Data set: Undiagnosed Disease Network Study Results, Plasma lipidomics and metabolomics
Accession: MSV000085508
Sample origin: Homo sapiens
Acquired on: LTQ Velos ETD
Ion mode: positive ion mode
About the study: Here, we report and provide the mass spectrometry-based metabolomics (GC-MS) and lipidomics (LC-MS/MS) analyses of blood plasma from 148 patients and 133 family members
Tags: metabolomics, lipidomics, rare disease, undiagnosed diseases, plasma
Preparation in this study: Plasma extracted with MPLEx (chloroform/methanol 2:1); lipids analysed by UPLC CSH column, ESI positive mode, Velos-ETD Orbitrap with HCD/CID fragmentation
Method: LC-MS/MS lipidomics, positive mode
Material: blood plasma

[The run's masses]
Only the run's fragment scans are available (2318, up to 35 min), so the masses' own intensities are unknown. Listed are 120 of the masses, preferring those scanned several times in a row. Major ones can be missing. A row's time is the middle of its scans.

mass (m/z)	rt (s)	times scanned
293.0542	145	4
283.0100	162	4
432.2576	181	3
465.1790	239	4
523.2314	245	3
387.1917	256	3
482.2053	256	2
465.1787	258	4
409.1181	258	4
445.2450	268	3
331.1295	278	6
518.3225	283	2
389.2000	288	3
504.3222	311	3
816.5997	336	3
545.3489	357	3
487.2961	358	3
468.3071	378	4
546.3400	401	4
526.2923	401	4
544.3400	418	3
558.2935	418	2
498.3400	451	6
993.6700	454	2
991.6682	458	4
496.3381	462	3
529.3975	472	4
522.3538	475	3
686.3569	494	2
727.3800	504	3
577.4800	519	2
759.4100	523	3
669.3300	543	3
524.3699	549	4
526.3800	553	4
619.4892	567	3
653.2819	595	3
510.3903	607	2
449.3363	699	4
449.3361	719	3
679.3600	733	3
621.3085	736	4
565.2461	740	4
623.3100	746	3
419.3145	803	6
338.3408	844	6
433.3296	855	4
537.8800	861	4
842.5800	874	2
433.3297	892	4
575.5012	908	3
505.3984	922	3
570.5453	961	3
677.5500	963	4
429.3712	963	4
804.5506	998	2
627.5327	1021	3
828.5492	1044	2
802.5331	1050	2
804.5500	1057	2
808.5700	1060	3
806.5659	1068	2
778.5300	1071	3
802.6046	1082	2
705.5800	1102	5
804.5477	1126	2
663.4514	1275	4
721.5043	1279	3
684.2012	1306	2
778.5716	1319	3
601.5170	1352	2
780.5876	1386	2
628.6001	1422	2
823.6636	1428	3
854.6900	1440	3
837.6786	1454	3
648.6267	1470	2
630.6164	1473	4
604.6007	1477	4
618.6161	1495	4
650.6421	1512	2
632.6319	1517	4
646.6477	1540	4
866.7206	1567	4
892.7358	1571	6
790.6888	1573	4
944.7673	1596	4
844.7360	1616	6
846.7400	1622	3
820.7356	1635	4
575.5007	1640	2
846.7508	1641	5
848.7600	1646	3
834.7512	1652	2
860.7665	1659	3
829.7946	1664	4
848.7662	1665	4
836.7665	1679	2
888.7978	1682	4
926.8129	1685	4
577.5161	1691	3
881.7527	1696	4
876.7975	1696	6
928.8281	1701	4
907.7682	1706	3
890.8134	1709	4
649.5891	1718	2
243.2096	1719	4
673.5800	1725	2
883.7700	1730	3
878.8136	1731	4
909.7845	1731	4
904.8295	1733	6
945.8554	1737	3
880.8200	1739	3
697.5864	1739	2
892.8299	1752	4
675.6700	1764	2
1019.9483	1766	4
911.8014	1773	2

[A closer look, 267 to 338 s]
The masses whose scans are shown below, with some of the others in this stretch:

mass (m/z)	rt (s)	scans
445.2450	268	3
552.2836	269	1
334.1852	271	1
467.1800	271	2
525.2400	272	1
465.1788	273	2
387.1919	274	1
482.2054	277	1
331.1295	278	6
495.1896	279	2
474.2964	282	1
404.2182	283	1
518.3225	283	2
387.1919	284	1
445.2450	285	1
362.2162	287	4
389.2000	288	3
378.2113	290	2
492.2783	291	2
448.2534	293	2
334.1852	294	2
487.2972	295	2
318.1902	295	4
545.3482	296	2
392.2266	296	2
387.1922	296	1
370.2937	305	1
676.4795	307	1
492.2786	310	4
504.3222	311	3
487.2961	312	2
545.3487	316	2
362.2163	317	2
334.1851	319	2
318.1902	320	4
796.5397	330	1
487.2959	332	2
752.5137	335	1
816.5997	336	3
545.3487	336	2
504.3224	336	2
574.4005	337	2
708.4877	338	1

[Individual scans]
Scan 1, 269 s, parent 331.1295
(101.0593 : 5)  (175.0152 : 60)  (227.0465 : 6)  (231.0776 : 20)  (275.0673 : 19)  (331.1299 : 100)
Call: Neutral losses: C4H8 to 275.0673. Tentative composition C15H24O6P+. Estimated probability 0.50.
Chance of each structure for C15H23O6P [M+H]+: CCCCOP(=O)(OCC1(CO)COC1)Oc1ccccc1 (in silico) 0.15; not listed 0.85

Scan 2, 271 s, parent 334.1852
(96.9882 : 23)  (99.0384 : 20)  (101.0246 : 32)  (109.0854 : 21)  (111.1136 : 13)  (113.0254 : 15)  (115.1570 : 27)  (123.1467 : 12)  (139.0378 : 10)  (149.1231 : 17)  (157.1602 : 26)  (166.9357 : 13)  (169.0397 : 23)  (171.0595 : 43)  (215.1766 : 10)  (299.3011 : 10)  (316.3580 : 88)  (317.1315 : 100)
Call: The ion is C15H28NO7+. A better scan would help confirm this. Some main peaks are unassigned, so the spectrum may be mixed.

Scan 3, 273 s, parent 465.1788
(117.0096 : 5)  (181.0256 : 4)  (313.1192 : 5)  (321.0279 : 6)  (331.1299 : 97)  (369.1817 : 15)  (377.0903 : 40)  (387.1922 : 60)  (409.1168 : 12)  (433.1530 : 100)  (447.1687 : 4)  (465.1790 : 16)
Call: Neutral losses: CH4O to 433.1530, C4H8 to 409.1168. Tentative formulas, best first: C20H35O8P2+, score 0.62. Top candidate: [M+H]+ of C20H34O8P2.

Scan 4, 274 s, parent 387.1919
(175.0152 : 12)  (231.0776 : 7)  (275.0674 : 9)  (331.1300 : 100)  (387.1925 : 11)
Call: Neutral losses: C4H8 to 331.1300. Tentative formulas, best first: C19H32O6P+, score 0.55; C24H28NaO3+, score 0.09. Top candidate: [M+H]+ of C19H31O6P.

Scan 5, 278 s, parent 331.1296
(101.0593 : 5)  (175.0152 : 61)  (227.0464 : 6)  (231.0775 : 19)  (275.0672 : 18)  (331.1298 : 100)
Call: Neutral losses: C4H8 to 275.0672. Tentative composition C15H24O6P+. Estimated probability 0.50.
Chance of each structure for C15H23O6P [M+H]+: CCCCOP(=O)(OCC1(CO)COC1)Oc1ccccc1 (in silico) 0.15; not listed 0.85

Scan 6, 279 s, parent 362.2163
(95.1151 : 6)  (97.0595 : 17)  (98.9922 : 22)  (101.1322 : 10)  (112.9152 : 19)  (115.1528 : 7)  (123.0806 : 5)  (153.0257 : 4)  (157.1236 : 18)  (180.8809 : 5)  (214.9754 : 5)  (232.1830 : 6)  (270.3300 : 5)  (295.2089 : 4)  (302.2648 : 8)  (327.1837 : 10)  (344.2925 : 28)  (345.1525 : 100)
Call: The ion is C17H32NO7+. A better scan would help confirm this. Some main peaks are unassigned, so the spectrum may be mixed.

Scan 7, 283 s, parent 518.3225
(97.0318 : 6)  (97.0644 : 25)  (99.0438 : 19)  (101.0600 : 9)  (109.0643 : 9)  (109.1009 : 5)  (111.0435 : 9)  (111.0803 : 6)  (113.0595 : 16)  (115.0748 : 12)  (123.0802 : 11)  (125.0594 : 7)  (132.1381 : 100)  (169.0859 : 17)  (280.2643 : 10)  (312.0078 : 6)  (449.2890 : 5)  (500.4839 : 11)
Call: Fragments with one fitting formula: 169.0859 C9H13O3+, 132.1381 C7H18NO+, 113.0595 C6H9O2+, 99.0438 C5H7O2+, 97.0644 C6H9O+. Tentative formulas, best first: C26H49NO7P+, score 0.51. Top candidate: [M+H]+ of C26H48NO7P.

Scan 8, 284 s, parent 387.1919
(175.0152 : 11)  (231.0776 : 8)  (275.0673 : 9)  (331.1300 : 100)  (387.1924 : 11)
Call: Neutral losses: C4H8 to 331.1300. Tentative formulas, best first: C19H32O6P+, score 0.54; C24H28NaO3+, score 0.09. Top candidate: [M+H]+ of C19H31O6P.

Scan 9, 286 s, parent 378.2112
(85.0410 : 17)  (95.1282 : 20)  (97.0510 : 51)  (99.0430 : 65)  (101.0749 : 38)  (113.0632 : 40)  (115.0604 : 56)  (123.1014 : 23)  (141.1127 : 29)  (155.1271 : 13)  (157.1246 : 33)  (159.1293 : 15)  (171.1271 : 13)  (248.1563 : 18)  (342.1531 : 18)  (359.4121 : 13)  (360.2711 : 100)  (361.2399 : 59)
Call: Fragments with one fitting formula: 141.1127 C6H13N4+.

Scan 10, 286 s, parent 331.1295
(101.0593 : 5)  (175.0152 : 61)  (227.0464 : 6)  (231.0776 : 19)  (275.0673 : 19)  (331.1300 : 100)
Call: Neutral losses: C4H8 to 275.0673. Tentative composition C15H24O6P+. Estimated probability 0.50.
Chance of each structure for C15H23O6P [M+H]+: CCCCOP(=O)(OCC1(CO)COC1)Oc1ccccc1 (in silico) 0.15; not listed 0.85

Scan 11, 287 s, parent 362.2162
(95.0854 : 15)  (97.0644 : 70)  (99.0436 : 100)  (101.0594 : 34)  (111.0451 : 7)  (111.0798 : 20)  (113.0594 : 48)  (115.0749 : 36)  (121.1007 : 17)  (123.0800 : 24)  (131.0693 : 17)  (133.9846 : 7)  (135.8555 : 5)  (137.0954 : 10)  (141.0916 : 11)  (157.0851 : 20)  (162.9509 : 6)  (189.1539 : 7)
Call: Ion C17H32NO7+, likely [M+NH4]+ of C17H28O7; structure open. Estimated probability 0.79.

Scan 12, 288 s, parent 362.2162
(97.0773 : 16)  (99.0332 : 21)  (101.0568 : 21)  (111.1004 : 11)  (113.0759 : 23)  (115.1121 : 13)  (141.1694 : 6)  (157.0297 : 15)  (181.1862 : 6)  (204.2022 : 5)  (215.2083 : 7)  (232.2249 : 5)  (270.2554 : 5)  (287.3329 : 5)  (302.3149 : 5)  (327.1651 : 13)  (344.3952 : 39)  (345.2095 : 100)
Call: The ion is C17H32NO7+. A better scan would help confirm this.

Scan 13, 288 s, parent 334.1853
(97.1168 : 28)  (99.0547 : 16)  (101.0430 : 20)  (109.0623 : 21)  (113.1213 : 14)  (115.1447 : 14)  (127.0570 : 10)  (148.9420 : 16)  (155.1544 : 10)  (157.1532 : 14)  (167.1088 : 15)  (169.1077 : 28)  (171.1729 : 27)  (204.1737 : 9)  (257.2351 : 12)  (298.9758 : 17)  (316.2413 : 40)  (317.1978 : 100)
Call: Tentative composition C15H28NO7+. A better scan would help confirm this. Some main peaks are unassigned, so the spectrum may be mixed.

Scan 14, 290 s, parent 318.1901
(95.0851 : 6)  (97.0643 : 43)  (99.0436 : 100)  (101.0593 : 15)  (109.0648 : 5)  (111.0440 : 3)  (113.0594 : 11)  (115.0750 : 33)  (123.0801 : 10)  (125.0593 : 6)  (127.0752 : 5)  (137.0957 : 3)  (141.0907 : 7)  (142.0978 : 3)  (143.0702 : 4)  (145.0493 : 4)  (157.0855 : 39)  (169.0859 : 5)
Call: Ion C15H28NO6+, likely [M+NH4]+ of C15H24O6; structure open. Estimated probability 0.87.
Chance of each structure for C15H24O6 [M+NH4]+: CC=COC1C(C2COC(C)(C)O2)OC2OC(C)(C)OC21 0.11; not listed 0.89

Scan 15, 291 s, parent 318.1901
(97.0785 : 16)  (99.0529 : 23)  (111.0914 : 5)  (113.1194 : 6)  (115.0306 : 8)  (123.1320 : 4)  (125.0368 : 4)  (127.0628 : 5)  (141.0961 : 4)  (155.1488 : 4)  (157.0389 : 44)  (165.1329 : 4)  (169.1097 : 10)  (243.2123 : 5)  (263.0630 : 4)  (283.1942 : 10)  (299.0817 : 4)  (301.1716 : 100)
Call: The ion is C15H28NO6+. A better scan would help confirm this. Some main peaks are unassigned, so the spectrum may be mixed.

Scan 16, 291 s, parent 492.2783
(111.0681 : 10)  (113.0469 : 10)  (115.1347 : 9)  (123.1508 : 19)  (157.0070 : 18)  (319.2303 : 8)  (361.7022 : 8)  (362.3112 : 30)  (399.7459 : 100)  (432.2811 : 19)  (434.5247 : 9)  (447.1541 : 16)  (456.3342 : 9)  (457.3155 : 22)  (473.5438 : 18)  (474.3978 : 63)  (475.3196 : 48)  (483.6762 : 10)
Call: The ion is C23H42NO10+. A better scan would help confirm this. Some main peaks are unassigned, so the spectrum may be mixed.

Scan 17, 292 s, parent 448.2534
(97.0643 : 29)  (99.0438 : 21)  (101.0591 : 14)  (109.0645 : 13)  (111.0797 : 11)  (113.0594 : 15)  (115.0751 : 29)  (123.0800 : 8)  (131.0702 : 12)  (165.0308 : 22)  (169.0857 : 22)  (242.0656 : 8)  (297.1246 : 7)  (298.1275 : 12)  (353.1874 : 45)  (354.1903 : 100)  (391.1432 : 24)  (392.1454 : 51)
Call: Fragments with one fitting formula: 131.0702 C6H11O3+, 115.0751 C6H11O2+, 113.0594 C6H9O2+, 109.0645 C7H9O+, 99.0438 C5H7O2+.

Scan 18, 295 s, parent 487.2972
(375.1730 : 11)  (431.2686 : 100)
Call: Ion C29H44O4P+, likely [M+H]+ of C29H43O4P; structure open. Estimated probability 0.88. Class: Organic phosphoric acids and derivatives. A better scan would help confirm this.
Chance of each structure for C29H43O4P [M+H]+: CC(C)(C)c1cc2c(c(C(C)(C)C)c1)OP(=O)(O)Oc1c(cc(C(C)(C)C)cc1C(C)(C)C)C2 0.43; CC(C)(C)c1ccc2c(C(C)(C)C)c1Cc1c(C(C)(C)C)ccc(c1C(C)(C)C)OP(=O)(O)O2 0.03; COP1(=O)Oc2c(cc(C(C)(C)C)cc2C(C)(C)C)-c2cc(C(C)(C)C)cc(C(C)(C)C)c2O1 0.03; CC(C)(C)c1cc2c(c(C(C)(C)C)c1)Cc1c(cc(C(C)(C)C)cc1C(C)(C)C)OP(=O)(O)O2 0.03; not listed 0.48

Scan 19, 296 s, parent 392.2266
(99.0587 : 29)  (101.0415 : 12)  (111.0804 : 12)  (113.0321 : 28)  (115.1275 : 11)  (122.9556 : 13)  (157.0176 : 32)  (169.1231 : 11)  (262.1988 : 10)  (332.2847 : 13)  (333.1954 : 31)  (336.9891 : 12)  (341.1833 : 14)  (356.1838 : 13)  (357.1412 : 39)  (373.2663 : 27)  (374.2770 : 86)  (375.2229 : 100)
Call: Tentative composition C18H34NO8+. A better scan would help confirm this.

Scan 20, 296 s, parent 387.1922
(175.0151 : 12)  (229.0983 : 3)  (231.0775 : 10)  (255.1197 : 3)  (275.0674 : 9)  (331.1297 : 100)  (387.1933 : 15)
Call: Neutral losses: C4H8 to 331.1297. Tentative composition C21H27N2O5+. This ion alone may not settle the call.

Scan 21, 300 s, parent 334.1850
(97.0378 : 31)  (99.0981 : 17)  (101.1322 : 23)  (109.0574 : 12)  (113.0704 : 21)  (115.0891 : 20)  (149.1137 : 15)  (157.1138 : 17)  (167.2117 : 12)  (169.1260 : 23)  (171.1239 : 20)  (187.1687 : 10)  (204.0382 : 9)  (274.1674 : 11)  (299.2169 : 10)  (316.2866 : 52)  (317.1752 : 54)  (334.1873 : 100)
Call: Fragments with one fitting formula: 113.0704 C5H9N2O+, 101.1322 C7H17+.

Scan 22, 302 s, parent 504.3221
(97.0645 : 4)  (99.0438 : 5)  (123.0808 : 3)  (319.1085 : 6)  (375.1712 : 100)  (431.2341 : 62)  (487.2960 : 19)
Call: Neutral losses: NH3 to 487.2960. Tentative composition C29H47NO4P+. Estimated probability 0.59.
Chance of each structure for C29H43O4P [M+NH4]+: CC(C)(C)c1cc2c(c(C(C)(C)C)c1)OP(=O)(O)Oc1c(cc(C(C)(C)C)cc1C(C)(C)C)C2 0.47; not listed 0.53

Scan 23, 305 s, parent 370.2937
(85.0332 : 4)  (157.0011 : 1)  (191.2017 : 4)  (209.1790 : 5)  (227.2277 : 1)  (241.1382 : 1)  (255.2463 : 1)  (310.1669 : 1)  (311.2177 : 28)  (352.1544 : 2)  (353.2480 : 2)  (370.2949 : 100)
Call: Tentative composition C21H40NO4+. A better scan would help confirm this.

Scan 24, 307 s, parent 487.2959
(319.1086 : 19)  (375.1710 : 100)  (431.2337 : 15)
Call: Neutral losses: C4H8 to 431.2337. [M+H]+ of C29H43O4P; best candidate, uncertain: CC(C)(C)c1cc2c(c(C(C)(C)C)c1)OP(=O)(O)Oc1c(cc(C(C)(C)C)cc1C(C)(C)C)C2. Estimated probability 0.54. Class: Organic phosphoric acids and derivatives.
Chance of each structure for C29H43O4P [M+H]+: CC(C)(C)c1cc2c(c(C(C)(C)C)c1)OP(=O)(O)Oc1c(cc(C(C)(C)C)cc1C(C)(C)C)C2 0.54; CC(C)(C)c1ccc2c(C(C)(C)C)c1Cc1c(C(C)(C)C)ccc(c1C(C)(C)C)OP(=O)(O)O2 0.04; COP1(=O)Oc2c(cc(C(C)(C)C)cc2C(C)(C)C)-c2cc(C(C)(C)C)cc(C(C)(C)C)c2O1 0.04; CC(C)(C)c1cc2c(c(C(C)(C)C)c1)Cc1c(cc(C(C)(C)C)cc1C(C)(C)C)OP(=O)(O)O2 0.04; not listed 0.34

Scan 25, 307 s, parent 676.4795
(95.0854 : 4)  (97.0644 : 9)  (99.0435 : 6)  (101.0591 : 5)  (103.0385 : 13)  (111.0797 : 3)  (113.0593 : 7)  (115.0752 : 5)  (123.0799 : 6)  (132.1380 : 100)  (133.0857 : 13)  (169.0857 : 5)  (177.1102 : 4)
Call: Fragments with one fitting formula: 133.0857 C6H13O3+, 132.1380 C7H18NO+, 113.0593 C6H9O2+, 103.0385 C4H7O3+, 97.0644 C6H9O+.

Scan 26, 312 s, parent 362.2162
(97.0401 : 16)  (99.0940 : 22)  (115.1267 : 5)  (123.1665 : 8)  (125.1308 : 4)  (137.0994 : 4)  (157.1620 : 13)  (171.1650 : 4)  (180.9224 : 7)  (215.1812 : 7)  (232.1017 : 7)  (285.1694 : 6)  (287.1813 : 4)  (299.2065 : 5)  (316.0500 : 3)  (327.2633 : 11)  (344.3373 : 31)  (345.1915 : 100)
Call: Ion C17H32NO7+, likely [M+NH4]+ of C17H28O7; structure open. A better scan would help confirm this. Estimated probability 0.75.

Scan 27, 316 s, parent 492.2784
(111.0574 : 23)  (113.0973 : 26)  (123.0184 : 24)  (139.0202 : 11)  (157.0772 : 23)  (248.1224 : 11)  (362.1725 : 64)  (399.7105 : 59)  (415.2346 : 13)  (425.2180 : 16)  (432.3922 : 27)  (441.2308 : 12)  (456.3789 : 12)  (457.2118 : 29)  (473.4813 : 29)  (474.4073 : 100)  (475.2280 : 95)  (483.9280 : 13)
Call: The ion is C23H42NO10+. A better scan would help confirm this.

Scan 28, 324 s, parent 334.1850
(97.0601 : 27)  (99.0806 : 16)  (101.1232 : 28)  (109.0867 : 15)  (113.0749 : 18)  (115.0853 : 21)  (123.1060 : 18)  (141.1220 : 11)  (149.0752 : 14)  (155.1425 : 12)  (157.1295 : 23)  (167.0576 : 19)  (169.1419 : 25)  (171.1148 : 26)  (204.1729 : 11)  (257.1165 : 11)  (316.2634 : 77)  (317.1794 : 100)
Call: The ion is C15H28NO7+. A better scan would help confirm this. Some main peaks are unassigned, so the spectrum may be mixed.

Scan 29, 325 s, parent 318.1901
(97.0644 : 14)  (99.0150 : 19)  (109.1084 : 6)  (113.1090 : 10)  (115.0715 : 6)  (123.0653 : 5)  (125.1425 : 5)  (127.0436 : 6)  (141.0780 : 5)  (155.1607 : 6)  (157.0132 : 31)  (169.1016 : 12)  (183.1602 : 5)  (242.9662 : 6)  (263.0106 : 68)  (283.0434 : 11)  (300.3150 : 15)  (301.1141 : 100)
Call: The ion is C15H28NO6+. A better scan would help confirm this. Some main peaks are unassigned, so the spectrum may be mixed.

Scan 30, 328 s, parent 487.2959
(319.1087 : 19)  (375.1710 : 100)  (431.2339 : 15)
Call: Neutral losses: C4H8 to 431.2339. [M+H]+ of C29H43O4P; best candidate, uncertain: CC(C)(C)c1cc2c(c(C(C)(C)C)c1)OP(=O)(O)Oc1c(cc(C(C)(C)C)cc1C(C)(C)C)C2. Estimated probability 0.53. Class: Organic phosphoric acids and derivatives.
Chance of each structure for C29H43O4P [M+H]+: CC(C)(C)c1cc2c(c(C(C)(C)C)c1)OP(=O)(O)Oc1c(cc(C(C)(C)C)cc1C(C)(C)C)C2 0.53; CC(C)(C)c1ccc2c(C(C)(C)C)c1Cc1c(C(C)(C)C)ccc(c1C(C)(C)C)OP(=O)(O)O2 0.04; COP1(=O)Oc2c(cc(C(C)(C)C)cc2C(C)(C)C)-c2cc(C(C)(C)C)cc(C(C)(C)C)c2O1 0.04; CC(C)(C)c1cc2c(c(C(C)(C)C)c1)Cc1c(cc(C(C)(C)C)cc1C(C)(C)C)OP(=O)(O)O2 0.04; not listed 0.35

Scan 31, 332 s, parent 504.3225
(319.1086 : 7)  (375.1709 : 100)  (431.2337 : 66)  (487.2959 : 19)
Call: Elutes with scan 30, and together they fit one molecule, C29H43O4P, as [M+H]+ there and [M+NH4]+ here. So this ion is probably C29H47NO4P+.
Chance of each structure for C29H43O4P [M+NH4]+: CC(C)(C)c1cc2c(c(C(C)(C)C)c1)OP(=O)(O)Oc1c(cc(C(C)(C)C)cc1C(C)(C)C)C2 0.47; not listed 0.53

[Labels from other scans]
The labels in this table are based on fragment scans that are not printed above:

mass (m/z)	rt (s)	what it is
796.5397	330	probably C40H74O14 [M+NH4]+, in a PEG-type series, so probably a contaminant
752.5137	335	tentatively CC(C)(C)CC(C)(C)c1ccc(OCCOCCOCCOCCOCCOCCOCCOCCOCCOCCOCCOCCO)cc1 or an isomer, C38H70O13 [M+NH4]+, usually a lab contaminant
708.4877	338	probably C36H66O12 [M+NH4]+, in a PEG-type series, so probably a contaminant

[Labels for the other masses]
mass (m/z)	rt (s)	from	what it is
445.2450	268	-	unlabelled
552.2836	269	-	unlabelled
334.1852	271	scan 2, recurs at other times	probably C15H28NO7+ (the spectrum may be mixed) (perhaps background, or a peak's tail)
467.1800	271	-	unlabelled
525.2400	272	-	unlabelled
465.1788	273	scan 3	unlabelled
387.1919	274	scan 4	unlabelled
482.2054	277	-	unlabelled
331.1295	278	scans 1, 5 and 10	tentatively C15H24O6P+
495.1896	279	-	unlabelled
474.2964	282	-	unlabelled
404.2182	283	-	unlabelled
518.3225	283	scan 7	unlabelled
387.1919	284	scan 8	unlabelled
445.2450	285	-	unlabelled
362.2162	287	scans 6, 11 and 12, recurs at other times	probably C17H28O7 [M+NH4]+ (perhaps background, or a peak's tail)
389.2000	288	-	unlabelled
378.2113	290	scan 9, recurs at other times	unlabelled (perhaps background, or a peak's tail)
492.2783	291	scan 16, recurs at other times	probably C23H42NO10+ (the spectrum may be mixed) (perhaps background, or a peak's tail)
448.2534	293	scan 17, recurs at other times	unlabelled (perhaps background, or a peak's tail)
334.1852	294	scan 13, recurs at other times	tentatively C15H28NO7+ (the spectrum may be mixed) (perhaps background, or a peak's tail)
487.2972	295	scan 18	probably C29H43O4P [M+H]+
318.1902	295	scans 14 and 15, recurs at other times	probably C15H24O6 [M+NH4]+ (perhaps background, or a peak's tail)
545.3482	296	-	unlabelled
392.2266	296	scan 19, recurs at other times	tentatively C18H34NO8+ (perhaps background, or a peak's tail)
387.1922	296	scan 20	tentatively C21H27N2O5+
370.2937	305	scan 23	tentatively C21H40NO4+
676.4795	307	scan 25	unlabelled
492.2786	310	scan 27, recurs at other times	probably C23H42NO10+ (perhaps background, or a peak's tail)
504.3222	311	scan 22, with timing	probably [M+NH4]+ of the molecule that gives 487.2961 (C29H43O4P), usually a lab contaminant
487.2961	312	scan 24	tentatively CC(C)(C)c1cc2c(c(C(C)(C)C)c1)OP(=O)(O)Oc1c(cc(C(C)(C)C)cc1C(C)(C)C)C2, C29H43O4P [M+H]+, usually a lab contaminant
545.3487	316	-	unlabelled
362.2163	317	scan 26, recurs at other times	probably C17H28O7 [M+NH4]+ (perhaps background, or a peak's tail)
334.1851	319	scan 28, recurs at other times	probably C15H28NO7+ (the spectrum may be mixed) (perhaps background, or a peak's tail)
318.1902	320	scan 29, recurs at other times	probably C15H28NO6+ (the spectrum may be mixed) (perhaps background, or a peak's tail)
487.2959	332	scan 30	tentatively CC(C)(C)c1cc2c(c(C(C)(C)C)c1)OP(=O)(O)Oc1c(cc(C(C)(C)C)cc1C(C)(C)C)C2, C29H43O4P [M+H]+, usually a lab contaminant
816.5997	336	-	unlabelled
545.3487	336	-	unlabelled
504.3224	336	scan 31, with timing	probably [M+NH4]+ of the molecule that gives 487.2959 (C29H43O4P), usually a lab contaminant
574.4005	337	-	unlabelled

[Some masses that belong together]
- At 312 s, 2 masses probably come from one molecule, tentatively CC(C)(C)c1cc2c(c(C(C)(C)C)c1)OP(=O)(O)Oc1c(cc(C(C)(C)C)cc1C(C)(C)C)C2 (C29H43O4P), usually a lab contaminant: 487.2961 [M+H]+ and 504.3222 [M+NH4]+.
- At 332 s, 2 masses probably come from one molecule, tentatively CC(C)(C)c1cc2c(c(C(C)(C)C)c1)OP(=O)(O)Oc1c(cc(C(C)(C)C)cc1C(C)(C)C)C2 (C29H43O4P), usually a lab contaminant: 487.2959 [M+H]+ and 504.3224 [M+NH4]+.